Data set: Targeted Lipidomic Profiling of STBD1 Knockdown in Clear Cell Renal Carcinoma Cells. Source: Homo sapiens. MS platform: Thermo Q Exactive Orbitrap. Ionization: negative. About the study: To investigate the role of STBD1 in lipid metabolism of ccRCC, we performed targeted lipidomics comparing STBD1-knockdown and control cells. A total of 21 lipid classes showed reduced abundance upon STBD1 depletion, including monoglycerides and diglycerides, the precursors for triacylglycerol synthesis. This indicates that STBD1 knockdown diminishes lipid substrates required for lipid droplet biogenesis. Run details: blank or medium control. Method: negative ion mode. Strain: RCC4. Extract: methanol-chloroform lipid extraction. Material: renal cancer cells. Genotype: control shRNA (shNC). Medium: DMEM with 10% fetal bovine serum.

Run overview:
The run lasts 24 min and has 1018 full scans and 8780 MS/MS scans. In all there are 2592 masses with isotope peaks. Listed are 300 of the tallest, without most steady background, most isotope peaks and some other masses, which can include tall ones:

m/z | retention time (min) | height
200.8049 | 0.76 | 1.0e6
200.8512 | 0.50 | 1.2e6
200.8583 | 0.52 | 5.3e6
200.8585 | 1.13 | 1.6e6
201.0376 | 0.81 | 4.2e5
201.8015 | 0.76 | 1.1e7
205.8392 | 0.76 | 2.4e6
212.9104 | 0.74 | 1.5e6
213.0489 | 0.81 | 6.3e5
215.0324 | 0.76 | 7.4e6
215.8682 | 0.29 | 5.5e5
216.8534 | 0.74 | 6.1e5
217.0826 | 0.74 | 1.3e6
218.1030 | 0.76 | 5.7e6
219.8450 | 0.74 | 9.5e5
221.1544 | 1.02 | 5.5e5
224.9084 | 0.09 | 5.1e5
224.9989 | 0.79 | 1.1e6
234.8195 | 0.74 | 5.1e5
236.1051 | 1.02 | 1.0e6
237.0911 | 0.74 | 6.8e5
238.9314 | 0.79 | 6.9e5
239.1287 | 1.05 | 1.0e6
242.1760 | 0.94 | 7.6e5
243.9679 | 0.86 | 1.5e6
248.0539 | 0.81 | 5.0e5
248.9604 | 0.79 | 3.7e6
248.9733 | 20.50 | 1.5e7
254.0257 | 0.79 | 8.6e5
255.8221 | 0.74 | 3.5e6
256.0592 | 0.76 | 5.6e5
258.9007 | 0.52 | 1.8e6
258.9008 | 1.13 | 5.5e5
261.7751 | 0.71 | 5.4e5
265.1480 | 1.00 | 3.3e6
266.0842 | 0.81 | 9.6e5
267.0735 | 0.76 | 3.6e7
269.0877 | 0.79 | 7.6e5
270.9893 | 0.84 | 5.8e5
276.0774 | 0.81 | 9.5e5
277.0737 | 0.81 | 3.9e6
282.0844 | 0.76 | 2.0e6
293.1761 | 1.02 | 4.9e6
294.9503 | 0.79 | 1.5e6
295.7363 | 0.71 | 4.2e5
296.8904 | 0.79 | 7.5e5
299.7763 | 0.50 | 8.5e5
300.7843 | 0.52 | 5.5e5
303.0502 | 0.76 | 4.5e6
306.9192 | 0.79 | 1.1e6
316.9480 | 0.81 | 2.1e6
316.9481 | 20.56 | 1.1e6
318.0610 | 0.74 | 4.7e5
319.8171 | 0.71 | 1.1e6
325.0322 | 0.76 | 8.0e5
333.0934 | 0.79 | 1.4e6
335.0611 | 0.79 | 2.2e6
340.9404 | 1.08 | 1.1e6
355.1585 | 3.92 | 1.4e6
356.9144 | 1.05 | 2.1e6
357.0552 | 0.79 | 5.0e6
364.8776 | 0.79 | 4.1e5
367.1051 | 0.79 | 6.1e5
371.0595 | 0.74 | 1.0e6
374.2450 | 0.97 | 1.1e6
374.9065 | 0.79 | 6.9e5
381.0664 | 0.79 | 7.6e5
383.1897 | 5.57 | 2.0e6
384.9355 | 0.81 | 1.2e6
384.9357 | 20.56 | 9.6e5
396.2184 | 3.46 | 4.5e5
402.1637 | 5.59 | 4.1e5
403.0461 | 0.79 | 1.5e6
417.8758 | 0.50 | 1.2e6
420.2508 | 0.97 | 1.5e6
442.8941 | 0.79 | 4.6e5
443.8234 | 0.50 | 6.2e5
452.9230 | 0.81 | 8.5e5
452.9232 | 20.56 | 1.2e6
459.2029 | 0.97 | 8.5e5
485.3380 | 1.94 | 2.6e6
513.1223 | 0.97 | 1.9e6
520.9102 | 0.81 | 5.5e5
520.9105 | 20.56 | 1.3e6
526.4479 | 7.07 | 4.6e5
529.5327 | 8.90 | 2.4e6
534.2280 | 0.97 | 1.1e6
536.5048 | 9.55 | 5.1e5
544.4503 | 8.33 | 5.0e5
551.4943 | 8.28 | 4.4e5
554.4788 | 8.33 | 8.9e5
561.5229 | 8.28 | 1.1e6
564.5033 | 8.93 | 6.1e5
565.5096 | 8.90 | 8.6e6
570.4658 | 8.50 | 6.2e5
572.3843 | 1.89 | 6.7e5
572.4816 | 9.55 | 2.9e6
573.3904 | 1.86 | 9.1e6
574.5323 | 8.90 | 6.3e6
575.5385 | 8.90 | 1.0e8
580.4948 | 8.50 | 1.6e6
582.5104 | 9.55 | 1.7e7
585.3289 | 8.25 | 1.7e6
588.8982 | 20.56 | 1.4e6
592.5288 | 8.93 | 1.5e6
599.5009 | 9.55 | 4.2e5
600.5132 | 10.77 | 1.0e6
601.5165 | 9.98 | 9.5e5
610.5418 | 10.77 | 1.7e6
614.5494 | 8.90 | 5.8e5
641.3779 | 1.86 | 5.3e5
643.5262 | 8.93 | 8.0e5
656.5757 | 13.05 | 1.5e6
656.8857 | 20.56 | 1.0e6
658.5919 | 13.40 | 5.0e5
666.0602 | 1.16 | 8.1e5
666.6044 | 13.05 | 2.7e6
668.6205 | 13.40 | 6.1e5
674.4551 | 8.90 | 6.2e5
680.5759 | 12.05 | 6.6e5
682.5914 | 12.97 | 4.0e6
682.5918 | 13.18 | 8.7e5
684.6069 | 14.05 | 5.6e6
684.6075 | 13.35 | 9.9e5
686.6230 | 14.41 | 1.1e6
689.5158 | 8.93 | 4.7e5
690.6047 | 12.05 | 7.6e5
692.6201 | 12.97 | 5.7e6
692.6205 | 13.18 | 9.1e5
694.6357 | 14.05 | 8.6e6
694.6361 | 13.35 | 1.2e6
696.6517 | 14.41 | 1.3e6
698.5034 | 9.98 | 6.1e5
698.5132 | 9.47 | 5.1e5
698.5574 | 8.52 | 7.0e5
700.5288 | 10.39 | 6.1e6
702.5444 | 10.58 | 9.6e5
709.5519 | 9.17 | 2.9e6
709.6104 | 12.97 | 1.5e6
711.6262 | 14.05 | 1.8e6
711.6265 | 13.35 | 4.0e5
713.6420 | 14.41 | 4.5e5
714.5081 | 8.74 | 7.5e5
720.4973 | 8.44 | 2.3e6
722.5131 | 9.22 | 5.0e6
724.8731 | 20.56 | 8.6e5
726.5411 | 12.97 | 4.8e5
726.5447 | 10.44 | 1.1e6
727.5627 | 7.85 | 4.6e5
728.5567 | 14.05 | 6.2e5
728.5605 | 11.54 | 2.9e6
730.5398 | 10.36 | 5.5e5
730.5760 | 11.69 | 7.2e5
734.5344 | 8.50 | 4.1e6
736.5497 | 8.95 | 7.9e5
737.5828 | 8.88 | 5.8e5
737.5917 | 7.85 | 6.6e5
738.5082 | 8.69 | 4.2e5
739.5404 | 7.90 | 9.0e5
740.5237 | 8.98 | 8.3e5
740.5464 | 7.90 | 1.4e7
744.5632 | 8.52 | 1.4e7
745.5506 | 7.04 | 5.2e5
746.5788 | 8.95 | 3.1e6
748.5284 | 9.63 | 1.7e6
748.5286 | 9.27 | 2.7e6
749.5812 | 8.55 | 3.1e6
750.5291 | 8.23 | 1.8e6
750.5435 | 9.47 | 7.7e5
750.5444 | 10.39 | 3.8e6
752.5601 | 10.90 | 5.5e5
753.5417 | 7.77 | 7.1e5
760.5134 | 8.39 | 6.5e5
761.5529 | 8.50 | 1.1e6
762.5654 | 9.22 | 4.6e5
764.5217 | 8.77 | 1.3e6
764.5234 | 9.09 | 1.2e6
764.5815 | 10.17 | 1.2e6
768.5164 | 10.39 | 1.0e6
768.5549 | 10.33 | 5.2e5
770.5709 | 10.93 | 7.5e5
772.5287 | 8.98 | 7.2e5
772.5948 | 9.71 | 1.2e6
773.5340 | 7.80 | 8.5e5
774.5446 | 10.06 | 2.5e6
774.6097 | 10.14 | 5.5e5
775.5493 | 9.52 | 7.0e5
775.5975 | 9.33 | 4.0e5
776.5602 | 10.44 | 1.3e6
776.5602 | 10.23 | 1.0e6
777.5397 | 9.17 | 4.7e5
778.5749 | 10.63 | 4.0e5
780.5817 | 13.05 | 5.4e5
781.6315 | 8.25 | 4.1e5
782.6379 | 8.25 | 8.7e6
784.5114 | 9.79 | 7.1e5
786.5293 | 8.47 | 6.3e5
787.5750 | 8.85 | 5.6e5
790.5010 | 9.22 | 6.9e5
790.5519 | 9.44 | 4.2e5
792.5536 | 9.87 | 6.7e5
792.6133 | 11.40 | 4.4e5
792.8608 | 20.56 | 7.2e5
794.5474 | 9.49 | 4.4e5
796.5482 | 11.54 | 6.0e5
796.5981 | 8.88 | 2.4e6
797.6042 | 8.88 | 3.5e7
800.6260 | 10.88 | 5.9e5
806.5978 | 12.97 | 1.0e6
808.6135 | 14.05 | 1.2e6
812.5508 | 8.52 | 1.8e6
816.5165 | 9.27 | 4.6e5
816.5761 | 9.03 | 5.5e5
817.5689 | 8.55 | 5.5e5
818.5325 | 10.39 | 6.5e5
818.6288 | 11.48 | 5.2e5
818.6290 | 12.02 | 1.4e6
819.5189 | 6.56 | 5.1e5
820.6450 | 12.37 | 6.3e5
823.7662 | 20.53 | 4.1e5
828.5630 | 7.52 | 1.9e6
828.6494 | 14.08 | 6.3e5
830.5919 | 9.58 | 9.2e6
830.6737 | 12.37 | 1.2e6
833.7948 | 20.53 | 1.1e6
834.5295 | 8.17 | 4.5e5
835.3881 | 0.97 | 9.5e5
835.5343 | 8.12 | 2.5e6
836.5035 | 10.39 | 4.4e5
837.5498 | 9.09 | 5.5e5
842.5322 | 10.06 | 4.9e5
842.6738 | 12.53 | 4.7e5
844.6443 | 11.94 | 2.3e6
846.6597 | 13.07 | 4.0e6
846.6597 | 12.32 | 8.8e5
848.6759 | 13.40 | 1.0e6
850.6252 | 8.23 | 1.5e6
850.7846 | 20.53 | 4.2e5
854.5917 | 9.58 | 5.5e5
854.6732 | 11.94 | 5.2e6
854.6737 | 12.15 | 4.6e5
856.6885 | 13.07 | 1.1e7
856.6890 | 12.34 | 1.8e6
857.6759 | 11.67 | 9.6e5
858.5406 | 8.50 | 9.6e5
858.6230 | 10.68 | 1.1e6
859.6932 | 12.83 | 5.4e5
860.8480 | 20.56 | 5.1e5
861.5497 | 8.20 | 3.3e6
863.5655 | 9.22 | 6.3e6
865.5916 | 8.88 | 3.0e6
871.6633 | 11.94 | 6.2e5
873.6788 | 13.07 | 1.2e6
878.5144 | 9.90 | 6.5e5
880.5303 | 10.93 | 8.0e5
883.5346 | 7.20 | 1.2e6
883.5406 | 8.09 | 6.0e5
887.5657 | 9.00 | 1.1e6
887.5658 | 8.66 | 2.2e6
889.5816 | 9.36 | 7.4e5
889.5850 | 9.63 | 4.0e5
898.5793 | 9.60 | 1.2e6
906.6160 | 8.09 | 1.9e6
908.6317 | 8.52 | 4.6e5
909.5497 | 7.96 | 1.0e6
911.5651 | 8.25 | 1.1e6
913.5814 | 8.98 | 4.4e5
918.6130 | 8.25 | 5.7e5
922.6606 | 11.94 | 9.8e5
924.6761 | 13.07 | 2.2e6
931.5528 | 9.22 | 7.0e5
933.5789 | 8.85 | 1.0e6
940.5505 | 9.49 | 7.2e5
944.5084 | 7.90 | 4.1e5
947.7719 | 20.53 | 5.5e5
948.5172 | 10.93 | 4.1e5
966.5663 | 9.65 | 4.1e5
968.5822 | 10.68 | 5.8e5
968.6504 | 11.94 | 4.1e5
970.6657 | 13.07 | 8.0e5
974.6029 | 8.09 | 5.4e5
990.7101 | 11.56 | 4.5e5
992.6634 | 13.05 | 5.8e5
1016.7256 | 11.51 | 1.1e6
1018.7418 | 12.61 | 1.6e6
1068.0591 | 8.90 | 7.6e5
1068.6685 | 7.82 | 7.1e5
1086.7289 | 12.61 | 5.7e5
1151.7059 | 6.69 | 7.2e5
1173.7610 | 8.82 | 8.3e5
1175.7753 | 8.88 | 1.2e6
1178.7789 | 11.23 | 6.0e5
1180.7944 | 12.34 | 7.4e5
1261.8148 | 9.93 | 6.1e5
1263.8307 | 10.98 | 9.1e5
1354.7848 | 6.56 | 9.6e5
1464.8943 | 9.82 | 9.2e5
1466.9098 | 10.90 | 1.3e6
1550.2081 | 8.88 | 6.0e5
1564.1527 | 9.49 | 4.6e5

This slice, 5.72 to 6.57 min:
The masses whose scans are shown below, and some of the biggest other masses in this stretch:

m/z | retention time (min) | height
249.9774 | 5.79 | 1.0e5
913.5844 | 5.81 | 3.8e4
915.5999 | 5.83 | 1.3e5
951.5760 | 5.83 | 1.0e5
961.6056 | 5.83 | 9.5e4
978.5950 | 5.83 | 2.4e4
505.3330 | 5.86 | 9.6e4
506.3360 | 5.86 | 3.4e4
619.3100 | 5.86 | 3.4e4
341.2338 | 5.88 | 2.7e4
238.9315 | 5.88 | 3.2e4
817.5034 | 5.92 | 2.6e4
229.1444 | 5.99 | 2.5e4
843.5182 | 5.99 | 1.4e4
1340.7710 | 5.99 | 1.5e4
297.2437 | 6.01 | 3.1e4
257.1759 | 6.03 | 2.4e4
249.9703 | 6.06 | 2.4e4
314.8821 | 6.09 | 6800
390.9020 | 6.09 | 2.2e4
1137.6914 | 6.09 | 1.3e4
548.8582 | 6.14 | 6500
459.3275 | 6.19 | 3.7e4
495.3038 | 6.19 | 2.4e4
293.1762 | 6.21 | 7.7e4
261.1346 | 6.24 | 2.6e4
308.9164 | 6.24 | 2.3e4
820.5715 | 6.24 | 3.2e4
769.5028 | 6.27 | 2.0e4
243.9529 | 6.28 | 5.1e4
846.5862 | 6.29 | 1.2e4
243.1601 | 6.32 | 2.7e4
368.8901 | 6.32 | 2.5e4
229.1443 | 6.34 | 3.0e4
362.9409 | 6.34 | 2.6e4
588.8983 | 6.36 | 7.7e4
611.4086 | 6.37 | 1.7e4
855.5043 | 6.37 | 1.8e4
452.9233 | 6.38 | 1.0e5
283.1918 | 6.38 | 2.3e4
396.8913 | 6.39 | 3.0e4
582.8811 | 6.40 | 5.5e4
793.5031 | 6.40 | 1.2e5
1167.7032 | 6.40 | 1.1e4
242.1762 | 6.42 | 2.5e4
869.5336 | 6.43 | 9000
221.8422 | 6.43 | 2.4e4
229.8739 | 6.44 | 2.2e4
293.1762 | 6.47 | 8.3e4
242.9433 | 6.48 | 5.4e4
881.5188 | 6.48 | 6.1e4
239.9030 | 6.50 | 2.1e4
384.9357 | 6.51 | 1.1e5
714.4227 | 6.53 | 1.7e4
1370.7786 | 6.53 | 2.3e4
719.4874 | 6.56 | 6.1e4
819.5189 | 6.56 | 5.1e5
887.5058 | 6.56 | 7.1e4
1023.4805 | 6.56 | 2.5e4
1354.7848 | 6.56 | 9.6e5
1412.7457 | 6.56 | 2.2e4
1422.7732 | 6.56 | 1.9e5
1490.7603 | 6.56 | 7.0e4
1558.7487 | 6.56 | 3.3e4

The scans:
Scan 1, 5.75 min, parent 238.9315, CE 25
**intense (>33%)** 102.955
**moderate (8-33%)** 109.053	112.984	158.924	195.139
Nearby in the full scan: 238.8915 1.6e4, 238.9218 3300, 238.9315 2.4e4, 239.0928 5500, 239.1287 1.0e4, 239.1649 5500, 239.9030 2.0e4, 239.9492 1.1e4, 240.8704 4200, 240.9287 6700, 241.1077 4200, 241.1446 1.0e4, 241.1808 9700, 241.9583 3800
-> Likely inorganic or metal-containing ion. This scan alone may not settle the call. The spectrum may be mixed.

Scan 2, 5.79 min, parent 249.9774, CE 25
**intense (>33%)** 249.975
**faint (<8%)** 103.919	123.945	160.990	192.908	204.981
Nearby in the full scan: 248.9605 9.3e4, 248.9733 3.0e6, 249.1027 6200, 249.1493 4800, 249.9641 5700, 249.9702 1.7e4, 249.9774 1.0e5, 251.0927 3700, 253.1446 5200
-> Likely inorganic or metal-containing ion.

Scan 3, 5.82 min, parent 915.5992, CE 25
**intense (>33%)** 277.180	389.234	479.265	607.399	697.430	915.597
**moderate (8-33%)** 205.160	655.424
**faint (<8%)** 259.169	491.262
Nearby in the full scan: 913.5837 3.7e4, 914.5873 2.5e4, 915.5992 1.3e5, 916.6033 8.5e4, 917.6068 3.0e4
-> [M-H]- of C56H84O10; a weak lead is CC(C)(C)c1cc(CCC(=O)OCC(CO)(COC(=O)CCc2cc(C(C)(C)C)c(O)c(C(C)(C)C)c2)COC(=O)CCc2cc(C(C)(C)C)c(O)c(C(C)(C)C)c2)cc(C(C)(C)C)c1O or something close to it.
Chance of each structure for C56H84O10 [M-H]-: 0.37 CC(C)(C)c1cc(CCC(=O)OCC(CO)(COC(=O)CCc2cc(C(C)(C)C)c(O)c(C(C)(C)C)c2)COC(=O)CCc2cc(C(C)(C)C)c(O)c(C(C)(C)C)c2)cc(C(C)(C)C)c1O; 0.63 none of these
Annotated peaks: 205.160 C14H21O-; 259.169 C17H23O2-; 277.180 C17H25O3-; 389.234 C23H33O5-; 479.265 C26H39O8-; 607.399 C38H55O6-; 915.597 C56H83O10- precursor

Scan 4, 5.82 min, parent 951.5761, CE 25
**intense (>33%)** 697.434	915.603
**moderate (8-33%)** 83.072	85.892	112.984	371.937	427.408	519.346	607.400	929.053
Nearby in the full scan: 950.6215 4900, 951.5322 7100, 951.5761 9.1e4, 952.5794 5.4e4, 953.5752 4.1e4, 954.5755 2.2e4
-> Comes out with scan 3, and the two masses fit one molecule, C56H84O10, as [M-H]- there and [M+Cl]- here. So this ion is probably C56H84ClO10-.

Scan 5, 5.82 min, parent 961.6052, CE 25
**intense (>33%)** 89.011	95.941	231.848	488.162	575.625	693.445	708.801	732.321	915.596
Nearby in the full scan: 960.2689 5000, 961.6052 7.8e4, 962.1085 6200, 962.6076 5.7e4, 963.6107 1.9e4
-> Elutes with scan 3, and the two masses fit one molecule, C56H84O10, as [M-H]- there and [M+HCOO]- here. That would make the ion C57H85O12-.

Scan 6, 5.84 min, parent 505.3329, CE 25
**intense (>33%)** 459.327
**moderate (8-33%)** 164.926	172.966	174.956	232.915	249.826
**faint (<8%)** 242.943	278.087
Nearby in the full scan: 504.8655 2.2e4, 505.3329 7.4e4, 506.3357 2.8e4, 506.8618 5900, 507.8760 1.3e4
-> Mass differences fit CH2O2 to 459.327. Candidate ion formulas, none certain: C33H45O4-, score 0.38. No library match.

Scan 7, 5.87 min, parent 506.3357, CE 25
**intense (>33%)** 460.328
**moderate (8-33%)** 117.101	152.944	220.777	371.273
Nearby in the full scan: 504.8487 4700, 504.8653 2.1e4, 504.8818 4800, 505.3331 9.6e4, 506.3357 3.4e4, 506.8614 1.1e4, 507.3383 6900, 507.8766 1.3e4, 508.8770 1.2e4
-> The ion is C33H45O4-. What was isolated is the M+1 isotope of that ion.

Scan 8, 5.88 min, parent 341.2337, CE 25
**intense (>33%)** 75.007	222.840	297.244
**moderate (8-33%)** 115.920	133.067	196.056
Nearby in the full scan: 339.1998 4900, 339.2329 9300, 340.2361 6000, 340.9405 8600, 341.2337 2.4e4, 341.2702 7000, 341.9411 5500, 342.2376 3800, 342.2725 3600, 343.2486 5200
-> Best ion formula, uncertain: C19H33O5-.
Annotated peaks: 133.067 C9H9O-; 297.244 C18H33O3- (loss of CO2)

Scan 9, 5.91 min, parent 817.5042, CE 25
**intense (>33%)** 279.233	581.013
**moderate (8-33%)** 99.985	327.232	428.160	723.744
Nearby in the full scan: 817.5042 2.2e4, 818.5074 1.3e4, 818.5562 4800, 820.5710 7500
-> The ion is C46H74O10P-. This scan alone may not settle the call. Much of the strong signal is not assigned to this ion.

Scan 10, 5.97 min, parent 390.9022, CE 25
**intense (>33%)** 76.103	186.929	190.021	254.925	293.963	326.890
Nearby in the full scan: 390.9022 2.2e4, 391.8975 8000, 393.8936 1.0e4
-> Likely inorganic or metal-containing ion.

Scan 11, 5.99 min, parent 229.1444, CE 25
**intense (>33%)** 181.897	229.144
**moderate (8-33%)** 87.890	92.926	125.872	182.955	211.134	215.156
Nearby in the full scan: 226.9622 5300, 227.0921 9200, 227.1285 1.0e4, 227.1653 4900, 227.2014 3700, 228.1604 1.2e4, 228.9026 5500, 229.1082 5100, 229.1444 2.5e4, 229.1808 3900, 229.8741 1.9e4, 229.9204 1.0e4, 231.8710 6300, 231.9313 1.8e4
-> Best ion formula, uncertain: C12H21O4-. Much of the strong signal is not assigned to this ion.

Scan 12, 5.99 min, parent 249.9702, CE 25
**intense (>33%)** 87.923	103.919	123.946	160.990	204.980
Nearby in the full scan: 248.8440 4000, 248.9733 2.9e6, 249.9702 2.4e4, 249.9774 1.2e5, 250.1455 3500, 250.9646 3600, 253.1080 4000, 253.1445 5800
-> Likely inorganic or metal-containing ion. The spectrum may be mixed.

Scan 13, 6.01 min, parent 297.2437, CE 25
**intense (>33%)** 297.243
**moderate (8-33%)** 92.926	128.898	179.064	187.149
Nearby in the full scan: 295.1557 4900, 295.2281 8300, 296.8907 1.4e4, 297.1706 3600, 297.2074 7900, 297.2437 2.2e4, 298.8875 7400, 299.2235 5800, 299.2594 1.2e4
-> Best ion formula, uncertain: C18H33O3-. The spectrum may be mixed.

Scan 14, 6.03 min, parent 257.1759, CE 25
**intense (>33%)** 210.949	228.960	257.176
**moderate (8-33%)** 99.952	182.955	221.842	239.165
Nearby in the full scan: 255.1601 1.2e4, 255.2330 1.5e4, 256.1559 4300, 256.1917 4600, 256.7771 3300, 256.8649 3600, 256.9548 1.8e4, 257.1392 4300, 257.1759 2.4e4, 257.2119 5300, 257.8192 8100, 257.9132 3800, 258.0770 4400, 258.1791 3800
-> Best ion formula, uncertain: C14H25O4-. Much of the strong signal is not assigned to this ion. The spectrum may be mixed.

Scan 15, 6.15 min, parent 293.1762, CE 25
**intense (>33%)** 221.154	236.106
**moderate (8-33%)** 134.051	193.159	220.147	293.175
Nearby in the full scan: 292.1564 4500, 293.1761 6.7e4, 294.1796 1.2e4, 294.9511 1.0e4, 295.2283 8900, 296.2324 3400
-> C17H25O4-; most likely C17H26O4 as [M-H]-. No structure assigned.
Chance of each structure for C17H26O4 [M-H]-: 0.05 CC(C)(C)C1=CC(O)(CCC(=O)O)C=C(C(C)(C)C)C1=O; 0.04 CCOC(=O)C1=CC(O)(C(C)(C)C)C(=O)C(C(C)(C)C)=C1; 0.04 CCOC(=O)c1cc(O)c(C(C)(C)C)c(C(C)(C)C)c1O (in silico); 0.87 none of these
Annotated peaks: 193.159 C13H21O-; 220.147 C14H20O2-•; 221.154 C14H21O2- (loss of C3H4O2); 236.106 C13H16O4-•; 293.175 C17H25O4- precursor

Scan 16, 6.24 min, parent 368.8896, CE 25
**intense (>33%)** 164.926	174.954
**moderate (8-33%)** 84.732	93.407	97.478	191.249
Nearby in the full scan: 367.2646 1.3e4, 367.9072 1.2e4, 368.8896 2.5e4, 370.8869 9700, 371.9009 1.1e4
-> Likely inorganic or metal-containing ion. This scan alone may not settle the call.

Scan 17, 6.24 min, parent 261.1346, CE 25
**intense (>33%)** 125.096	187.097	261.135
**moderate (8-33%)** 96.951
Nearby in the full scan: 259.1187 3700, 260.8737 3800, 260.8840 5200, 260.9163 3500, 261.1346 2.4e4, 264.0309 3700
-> The ion is C12H21O6-.
Annotated peaks: 187.097 C9H15O4- (loss of C3H6O2); 261.135 C12H21O6- precursor

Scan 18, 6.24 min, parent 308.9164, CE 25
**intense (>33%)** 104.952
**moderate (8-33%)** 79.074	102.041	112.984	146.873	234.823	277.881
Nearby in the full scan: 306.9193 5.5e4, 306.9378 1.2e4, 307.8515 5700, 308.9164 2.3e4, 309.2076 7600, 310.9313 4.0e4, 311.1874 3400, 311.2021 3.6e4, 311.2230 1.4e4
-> Likely inorganic or metal-containing ion.

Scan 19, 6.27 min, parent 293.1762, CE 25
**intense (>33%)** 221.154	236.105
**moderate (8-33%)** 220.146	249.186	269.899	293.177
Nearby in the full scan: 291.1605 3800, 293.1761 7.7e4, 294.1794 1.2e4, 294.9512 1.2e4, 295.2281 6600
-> The ion is C17H25O4-.
Annotated peaks: 220.146 C14H20O2-•; 221.154 C14H21O2- (loss of C3H4O2); 236.105 C13H16O4-•; 249.186 C16H25O2- (loss of CO2); 293.177 C17H25O4- precursor

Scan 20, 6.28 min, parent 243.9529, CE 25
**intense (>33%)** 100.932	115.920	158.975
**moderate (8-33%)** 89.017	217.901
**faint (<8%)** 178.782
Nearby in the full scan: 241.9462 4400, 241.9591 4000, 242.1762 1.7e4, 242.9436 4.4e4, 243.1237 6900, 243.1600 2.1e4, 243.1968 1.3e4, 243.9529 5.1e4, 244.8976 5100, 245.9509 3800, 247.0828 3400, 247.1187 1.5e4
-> Likely inorganic or metal-containing ion.

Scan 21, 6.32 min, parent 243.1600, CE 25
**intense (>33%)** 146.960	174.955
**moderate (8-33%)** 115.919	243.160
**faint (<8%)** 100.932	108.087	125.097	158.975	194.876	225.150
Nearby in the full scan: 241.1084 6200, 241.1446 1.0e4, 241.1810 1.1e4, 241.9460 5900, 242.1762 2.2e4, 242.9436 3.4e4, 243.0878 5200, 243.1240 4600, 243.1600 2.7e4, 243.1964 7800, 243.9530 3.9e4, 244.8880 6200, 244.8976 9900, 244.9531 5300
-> Best ion formula, uncertain: C13H23O4-. Much of the strong signal is not assigned to this ion. The spectrum may be mixed.

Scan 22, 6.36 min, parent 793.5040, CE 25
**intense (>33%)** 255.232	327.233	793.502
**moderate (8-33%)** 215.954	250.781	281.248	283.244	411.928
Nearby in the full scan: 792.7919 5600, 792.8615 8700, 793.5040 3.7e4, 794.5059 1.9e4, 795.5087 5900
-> Best ion formula, uncertain: C44H74O10P-.
Annotated peaks: 255.232 C16H31O2-; 281.248 C18H33O2-; 327.233 C22H31O2-; 793.502 C44H74O10P- precursor

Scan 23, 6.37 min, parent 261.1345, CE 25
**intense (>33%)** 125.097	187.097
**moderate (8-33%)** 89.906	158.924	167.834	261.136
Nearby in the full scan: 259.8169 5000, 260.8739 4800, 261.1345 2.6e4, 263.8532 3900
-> The ion is C12H21O6-.
Annotated peaks: 125.097 C8H13O-; 187.097 C9H15O4- (loss of C3H6O2); 261.136 C12H21O6- precursor

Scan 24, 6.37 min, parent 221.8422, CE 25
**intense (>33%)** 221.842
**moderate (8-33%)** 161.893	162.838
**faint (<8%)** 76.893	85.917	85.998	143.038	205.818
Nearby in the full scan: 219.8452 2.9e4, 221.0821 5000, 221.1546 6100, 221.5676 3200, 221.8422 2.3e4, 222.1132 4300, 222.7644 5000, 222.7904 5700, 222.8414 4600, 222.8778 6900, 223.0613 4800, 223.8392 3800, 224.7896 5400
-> Likely inorganic or metal-containing ion.

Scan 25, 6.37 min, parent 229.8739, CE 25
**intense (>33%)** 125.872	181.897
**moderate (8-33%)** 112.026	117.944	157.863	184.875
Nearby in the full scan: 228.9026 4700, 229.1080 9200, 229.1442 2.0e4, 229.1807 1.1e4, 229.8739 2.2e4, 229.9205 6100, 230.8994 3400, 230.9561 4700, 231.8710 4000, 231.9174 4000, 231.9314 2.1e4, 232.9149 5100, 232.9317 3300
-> Likely inorganic or metal-containing ion.

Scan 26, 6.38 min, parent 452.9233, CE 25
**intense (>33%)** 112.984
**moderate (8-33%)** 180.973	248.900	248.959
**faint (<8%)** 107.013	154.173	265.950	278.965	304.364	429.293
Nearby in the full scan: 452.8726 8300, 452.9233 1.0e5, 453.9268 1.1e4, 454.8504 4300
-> Likely inorganic or metal-containing ion.

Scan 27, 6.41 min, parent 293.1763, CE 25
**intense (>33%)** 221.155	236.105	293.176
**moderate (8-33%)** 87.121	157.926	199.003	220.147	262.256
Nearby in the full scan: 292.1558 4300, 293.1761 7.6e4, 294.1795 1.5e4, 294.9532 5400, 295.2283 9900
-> C17H25O4-; most likely C17H26O4 as [M-H]-. No structure assigned.
Chance of each structure for C17H26O4 [M-H]-: 0.36 CC(C)(C)C1=CC(O)(CCC(=O)O)C=C(C(C)(C)C)C1=O; 0.04 CCOC(=O)C1=CC(O)(C(C)(C)C)C(=O)C(C(C)(C)C)=C1; 0.04 (3,5-ditert-butyl-4-hydroxyphenyl) 3-hydroxypropanoate, CC(C)(C)c1cc(OC(=O)CCO)cc(C(C)(C)C)c1O; 0.56 none of these
Annotated peaks: 220.147 C14H20O2-•; 221.155 C14H21O2- (loss of C3H4O2); 236.105 C13H16O4-•; 293.176 C17H25O4- precursor

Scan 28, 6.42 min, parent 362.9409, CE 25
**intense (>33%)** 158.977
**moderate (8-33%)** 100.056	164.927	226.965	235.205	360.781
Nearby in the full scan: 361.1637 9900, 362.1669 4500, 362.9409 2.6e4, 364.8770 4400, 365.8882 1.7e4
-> Likely inorganic or metal-containing ion.

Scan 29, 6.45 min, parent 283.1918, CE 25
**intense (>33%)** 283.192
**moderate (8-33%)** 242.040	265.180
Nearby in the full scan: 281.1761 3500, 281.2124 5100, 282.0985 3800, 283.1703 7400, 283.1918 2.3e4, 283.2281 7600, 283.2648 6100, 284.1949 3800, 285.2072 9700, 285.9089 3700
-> The ion is C16H27O4-. This scan alone may not settle the call.

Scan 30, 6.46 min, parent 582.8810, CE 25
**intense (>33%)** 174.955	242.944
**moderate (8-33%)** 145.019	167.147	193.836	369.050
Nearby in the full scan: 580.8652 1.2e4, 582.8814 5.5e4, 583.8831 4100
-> Likely inorganic or metal-containing ion.

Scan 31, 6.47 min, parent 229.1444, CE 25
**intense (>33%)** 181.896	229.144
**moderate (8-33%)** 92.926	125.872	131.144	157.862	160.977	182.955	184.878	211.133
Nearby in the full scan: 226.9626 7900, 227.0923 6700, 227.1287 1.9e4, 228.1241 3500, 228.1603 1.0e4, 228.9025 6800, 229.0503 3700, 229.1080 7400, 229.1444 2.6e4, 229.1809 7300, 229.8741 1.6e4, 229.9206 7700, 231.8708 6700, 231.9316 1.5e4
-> Best ion formula, uncertain: C12H21O4-. Much of the strong signal is not assigned to this ion.

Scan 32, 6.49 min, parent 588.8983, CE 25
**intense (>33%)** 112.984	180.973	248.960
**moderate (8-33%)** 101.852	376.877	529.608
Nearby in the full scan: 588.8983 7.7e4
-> Likely inorganic or metal-containing ion.

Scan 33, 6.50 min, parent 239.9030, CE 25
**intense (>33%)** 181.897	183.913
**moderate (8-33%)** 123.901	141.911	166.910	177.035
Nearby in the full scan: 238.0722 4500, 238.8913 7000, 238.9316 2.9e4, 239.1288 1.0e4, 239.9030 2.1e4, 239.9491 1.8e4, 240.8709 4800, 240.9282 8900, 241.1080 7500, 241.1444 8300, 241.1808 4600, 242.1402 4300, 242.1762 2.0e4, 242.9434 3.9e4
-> Likely inorganic or metal-containing ion.

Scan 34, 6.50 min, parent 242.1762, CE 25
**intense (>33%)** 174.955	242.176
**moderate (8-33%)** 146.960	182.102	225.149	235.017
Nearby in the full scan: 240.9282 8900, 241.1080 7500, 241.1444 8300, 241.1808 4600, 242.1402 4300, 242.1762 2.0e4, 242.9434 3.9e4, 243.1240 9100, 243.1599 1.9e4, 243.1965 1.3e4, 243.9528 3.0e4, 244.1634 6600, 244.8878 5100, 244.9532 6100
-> Best ion formula, uncertain: C13H24NO3-. The call may need more than this one scan. Much of the strong signal is not assigned to this ion.

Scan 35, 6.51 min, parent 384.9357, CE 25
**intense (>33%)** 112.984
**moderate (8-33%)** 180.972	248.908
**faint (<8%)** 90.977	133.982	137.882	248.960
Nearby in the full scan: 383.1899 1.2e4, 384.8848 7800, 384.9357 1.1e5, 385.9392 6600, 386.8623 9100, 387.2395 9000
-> Probably not a sample metabolite as such: salt cluster ion, C6O6F9Na2-.

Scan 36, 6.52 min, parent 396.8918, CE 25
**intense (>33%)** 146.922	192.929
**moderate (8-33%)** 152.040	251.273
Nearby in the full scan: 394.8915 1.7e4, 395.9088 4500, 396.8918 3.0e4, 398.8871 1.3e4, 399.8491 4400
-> Likely inorganic or metal-containing ion.

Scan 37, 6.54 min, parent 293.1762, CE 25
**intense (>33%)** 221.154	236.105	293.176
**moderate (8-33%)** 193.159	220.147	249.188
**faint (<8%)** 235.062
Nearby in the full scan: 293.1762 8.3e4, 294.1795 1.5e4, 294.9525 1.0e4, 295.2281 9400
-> C17H25O4-; most likely C17H26O4 as [M-H]-. No structure assigned.
Chance of each structure for C17H26O4 [M-H]-: 0.36 CC(C)(C)C1=CC(O)(CCC(=O)O)C=C(C(C)(C)C)C1=O; 0.04 CCOC(=O)C1=CC(O)(C(C)(C)C)C(=O)C(C(C)(C)C)=C1; 0.04 (3,5-ditert-butyl-4-hydroxyphenyl) 3-hydroxypropanoate, CC(C)(C)c1cc(OC(=O)CCO)cc(C(C)(C)C)c1O; 0.56 none of these
Annotated peaks: 193.159 C13H21O-; 220.147 C14H20O2-•; 221.154 C14H21O2- (loss of C3H4O2); 236.105 C13H16O4-•; 293.176 C17H25O4- precursor

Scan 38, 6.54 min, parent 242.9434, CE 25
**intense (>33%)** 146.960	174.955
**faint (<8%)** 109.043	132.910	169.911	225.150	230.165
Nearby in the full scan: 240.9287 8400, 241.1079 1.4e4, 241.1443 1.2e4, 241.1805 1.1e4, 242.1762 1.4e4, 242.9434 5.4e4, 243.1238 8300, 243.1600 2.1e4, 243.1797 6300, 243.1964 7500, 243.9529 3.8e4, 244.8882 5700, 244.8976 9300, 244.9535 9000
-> Likely inorganic or metal-containing ion. This scan alone may not settle the call.

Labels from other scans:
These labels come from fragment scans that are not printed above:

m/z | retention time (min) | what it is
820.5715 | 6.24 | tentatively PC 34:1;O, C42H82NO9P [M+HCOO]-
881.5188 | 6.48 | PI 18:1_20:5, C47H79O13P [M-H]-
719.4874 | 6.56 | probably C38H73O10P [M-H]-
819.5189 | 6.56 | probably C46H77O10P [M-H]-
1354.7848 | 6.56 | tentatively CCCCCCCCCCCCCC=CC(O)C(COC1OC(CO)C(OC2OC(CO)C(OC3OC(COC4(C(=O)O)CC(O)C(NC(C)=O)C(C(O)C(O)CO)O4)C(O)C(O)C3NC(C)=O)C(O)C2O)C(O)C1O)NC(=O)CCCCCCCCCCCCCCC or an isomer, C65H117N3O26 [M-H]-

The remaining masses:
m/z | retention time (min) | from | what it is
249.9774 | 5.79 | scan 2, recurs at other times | probably an inorganic or metal-containing ion (perhaps background, or a peak's tail)
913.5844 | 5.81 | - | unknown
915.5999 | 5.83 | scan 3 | tentatively CC(C)(C)c1cc(CCC(=O)OCC(CO)(COC(=O)CCc2cc(C(C)(C)C)c(O)c(C(C)(C)C)c2)COC(=O)CCc2cc(C(C)(C)C)c(O)c(C(C)(C)C)c2)cc(C(C)(C)C)c1O or an isomer, C56H84O10 [M-H]-, usually a lab contaminant
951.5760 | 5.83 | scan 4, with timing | probably [M+Cl]- of the molecule that gives 915.5999 (C56H84O10), usually a lab contaminant
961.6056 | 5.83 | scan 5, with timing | probably [M+HCOO]- of the molecule that gives 915.5999 (C56H84O10), usually a lab contaminant
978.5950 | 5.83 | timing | probably [M+NO3]- of the molecule that gives 915.5999 (C56H84O10), usually a lab contaminant
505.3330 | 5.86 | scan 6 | unknown
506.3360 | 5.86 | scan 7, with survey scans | probably an isotope peak of 505.3330
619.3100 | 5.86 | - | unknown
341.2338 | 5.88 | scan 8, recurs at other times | tentatively C19H33O5- (perhaps background, or a peak's tail)
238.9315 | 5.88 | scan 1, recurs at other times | probably an inorganic or metal-containing ion (perhaps background, or a peak's tail)
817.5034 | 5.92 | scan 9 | probably C46H74O10P- (the spectrum may be mixed)
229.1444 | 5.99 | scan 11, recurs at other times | tentatively C12H21O4- (the spectrum may be mixed) (perhaps background, or a peak's tail)
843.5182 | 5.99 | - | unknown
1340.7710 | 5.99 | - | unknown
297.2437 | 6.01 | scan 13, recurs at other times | tentatively C18H33O3- (the spectrum may be mixed) (perhaps background, or a peak's tail)
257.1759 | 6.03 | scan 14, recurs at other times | tentatively C14H25O4- (the spectrum may be mixed) (perhaps background, or a peak's tail)
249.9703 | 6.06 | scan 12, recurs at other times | probably an inorganic or metal-containing ion (perhaps background, or a peak's tail)
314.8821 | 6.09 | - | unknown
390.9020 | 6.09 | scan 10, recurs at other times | probably an inorganic or metal-containing ion (perhaps background, or a peak's tail)
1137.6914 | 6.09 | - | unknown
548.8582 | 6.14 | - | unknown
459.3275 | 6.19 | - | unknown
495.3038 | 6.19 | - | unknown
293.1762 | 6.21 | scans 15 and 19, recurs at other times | probably C17H26O4 [M-H]- (perhaps background, or a peak's tail)
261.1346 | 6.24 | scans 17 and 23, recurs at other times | C12H21O6- (perhaps background, or a peak's tail)
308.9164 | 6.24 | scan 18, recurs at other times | probably an inorganic or metal-containing ion (perhaps background, or a peak's tail)
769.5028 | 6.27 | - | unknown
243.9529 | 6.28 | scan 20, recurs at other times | probably an inorganic or metal-containing ion (perhaps background, or a peak's tail)
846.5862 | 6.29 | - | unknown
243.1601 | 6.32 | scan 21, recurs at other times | tentatively C13H23O4- (the spectrum may be mixed) (perhaps background, or a peak's tail)
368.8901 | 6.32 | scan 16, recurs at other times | probably an inorganic or metal-containing ion (perhaps background, or a peak's tail)
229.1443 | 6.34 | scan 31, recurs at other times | tentatively C12H21O4- (the spectrum may be mixed) (perhaps background, or a peak's tail)
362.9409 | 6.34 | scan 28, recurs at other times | probably an inorganic or metal-containing ion (perhaps background, or a peak's tail)
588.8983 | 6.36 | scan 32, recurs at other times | probably an inorganic or metal-containing ion (perhaps background, or a peak's tail)
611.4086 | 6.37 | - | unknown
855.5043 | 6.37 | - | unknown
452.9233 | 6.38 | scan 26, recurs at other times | probably an inorganic or metal-containing ion (perhaps background, or a peak's tail)
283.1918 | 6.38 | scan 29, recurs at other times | probably C16H27O4- (perhaps background, or a peak's tail)
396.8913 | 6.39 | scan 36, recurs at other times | probably an inorganic or metal-containing ion (perhaps background, or a peak's tail)
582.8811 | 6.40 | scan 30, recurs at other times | probably an inorganic or metal-containing ion (perhaps background, or a peak's tail)
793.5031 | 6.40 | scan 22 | tentatively C44H74O10P-
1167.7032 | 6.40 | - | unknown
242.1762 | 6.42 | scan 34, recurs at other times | tentatively C13H24NO3- (the spectrum may be mixed) (perhaps background, or a peak's tail)
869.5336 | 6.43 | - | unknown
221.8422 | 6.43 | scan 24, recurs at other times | probably an inorganic or metal-containing ion (perhaps background, or a peak's tail)
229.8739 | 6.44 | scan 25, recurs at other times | probably an inorganic or metal-containing ion (perhaps background, or a peak's tail)
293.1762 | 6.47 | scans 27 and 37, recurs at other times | probably C17H26O4 [M-H]- (perhaps background, or a peak's tail)
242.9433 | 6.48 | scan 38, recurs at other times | probably an inorganic or metal-containing ion (perhaps background, or a peak's tail)
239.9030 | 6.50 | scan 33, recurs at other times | probably an inorganic or metal-containing ion (perhaps background, or a peak's tail)
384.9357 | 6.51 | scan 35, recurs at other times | probably a salt cluster ion (perhaps background, or a peak's tail)
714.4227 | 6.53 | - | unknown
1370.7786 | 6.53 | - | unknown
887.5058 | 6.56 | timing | probably [M-H+HCOONa]- of the molecule that gives 819.5189 (C46H77O10P)
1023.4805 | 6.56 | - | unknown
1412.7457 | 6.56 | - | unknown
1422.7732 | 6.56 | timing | probably [M-H+HCOONa]- of the molecule that gives 1354.7848 (C65H117N3O26)
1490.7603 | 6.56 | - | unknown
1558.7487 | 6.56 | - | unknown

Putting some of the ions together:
- At 5.83 min, 4 masses probably come from one molecule, tentatively CC(C)(C)c1cc(CCC(=O)OCC(CO)(COC(=O)CCc2cc(C(C)(C)C)c(O)c(C(C)(C)C)c2)COC(=O)CCc2cc(C(C)(C)C)c(O)c(C(C)(C)C)c2)cc(C(C)(C)C)c1O or an isomer (C56H84O10), usually a lab contaminant: 915.5999 [M-H]-, 961.6056 [M+HCOO]-, 951.5760 [M+Cl]- and 978.5950 [M+NO3]-.
- At 6.56 min, 2 masses probably come from one molecule, tentatively CCCCCCCCCCCCCC=CC(O)C(COC1OC(CO)C(OC2OC(CO)C(OC3OC(COC4(C(=O)O)CC(O)C(NC(C)=O)C(C(O)C(O)CO)O4)C(O)C(O)C3NC(C)=O)C(O)C2O)C(O)C1O)NC(=O)CCCCCCCCCCCCCCC or an isomer (C65H117N3O26): 1354.7848 [M-H]- and 1422.7732 [M-H+HCOONa]-.
- At 6.56 min, 2 masses probably come from one molecule, C46H77O10P: 819.5189 [M-H]- and 887.5058 [M-H+HCOONa]-.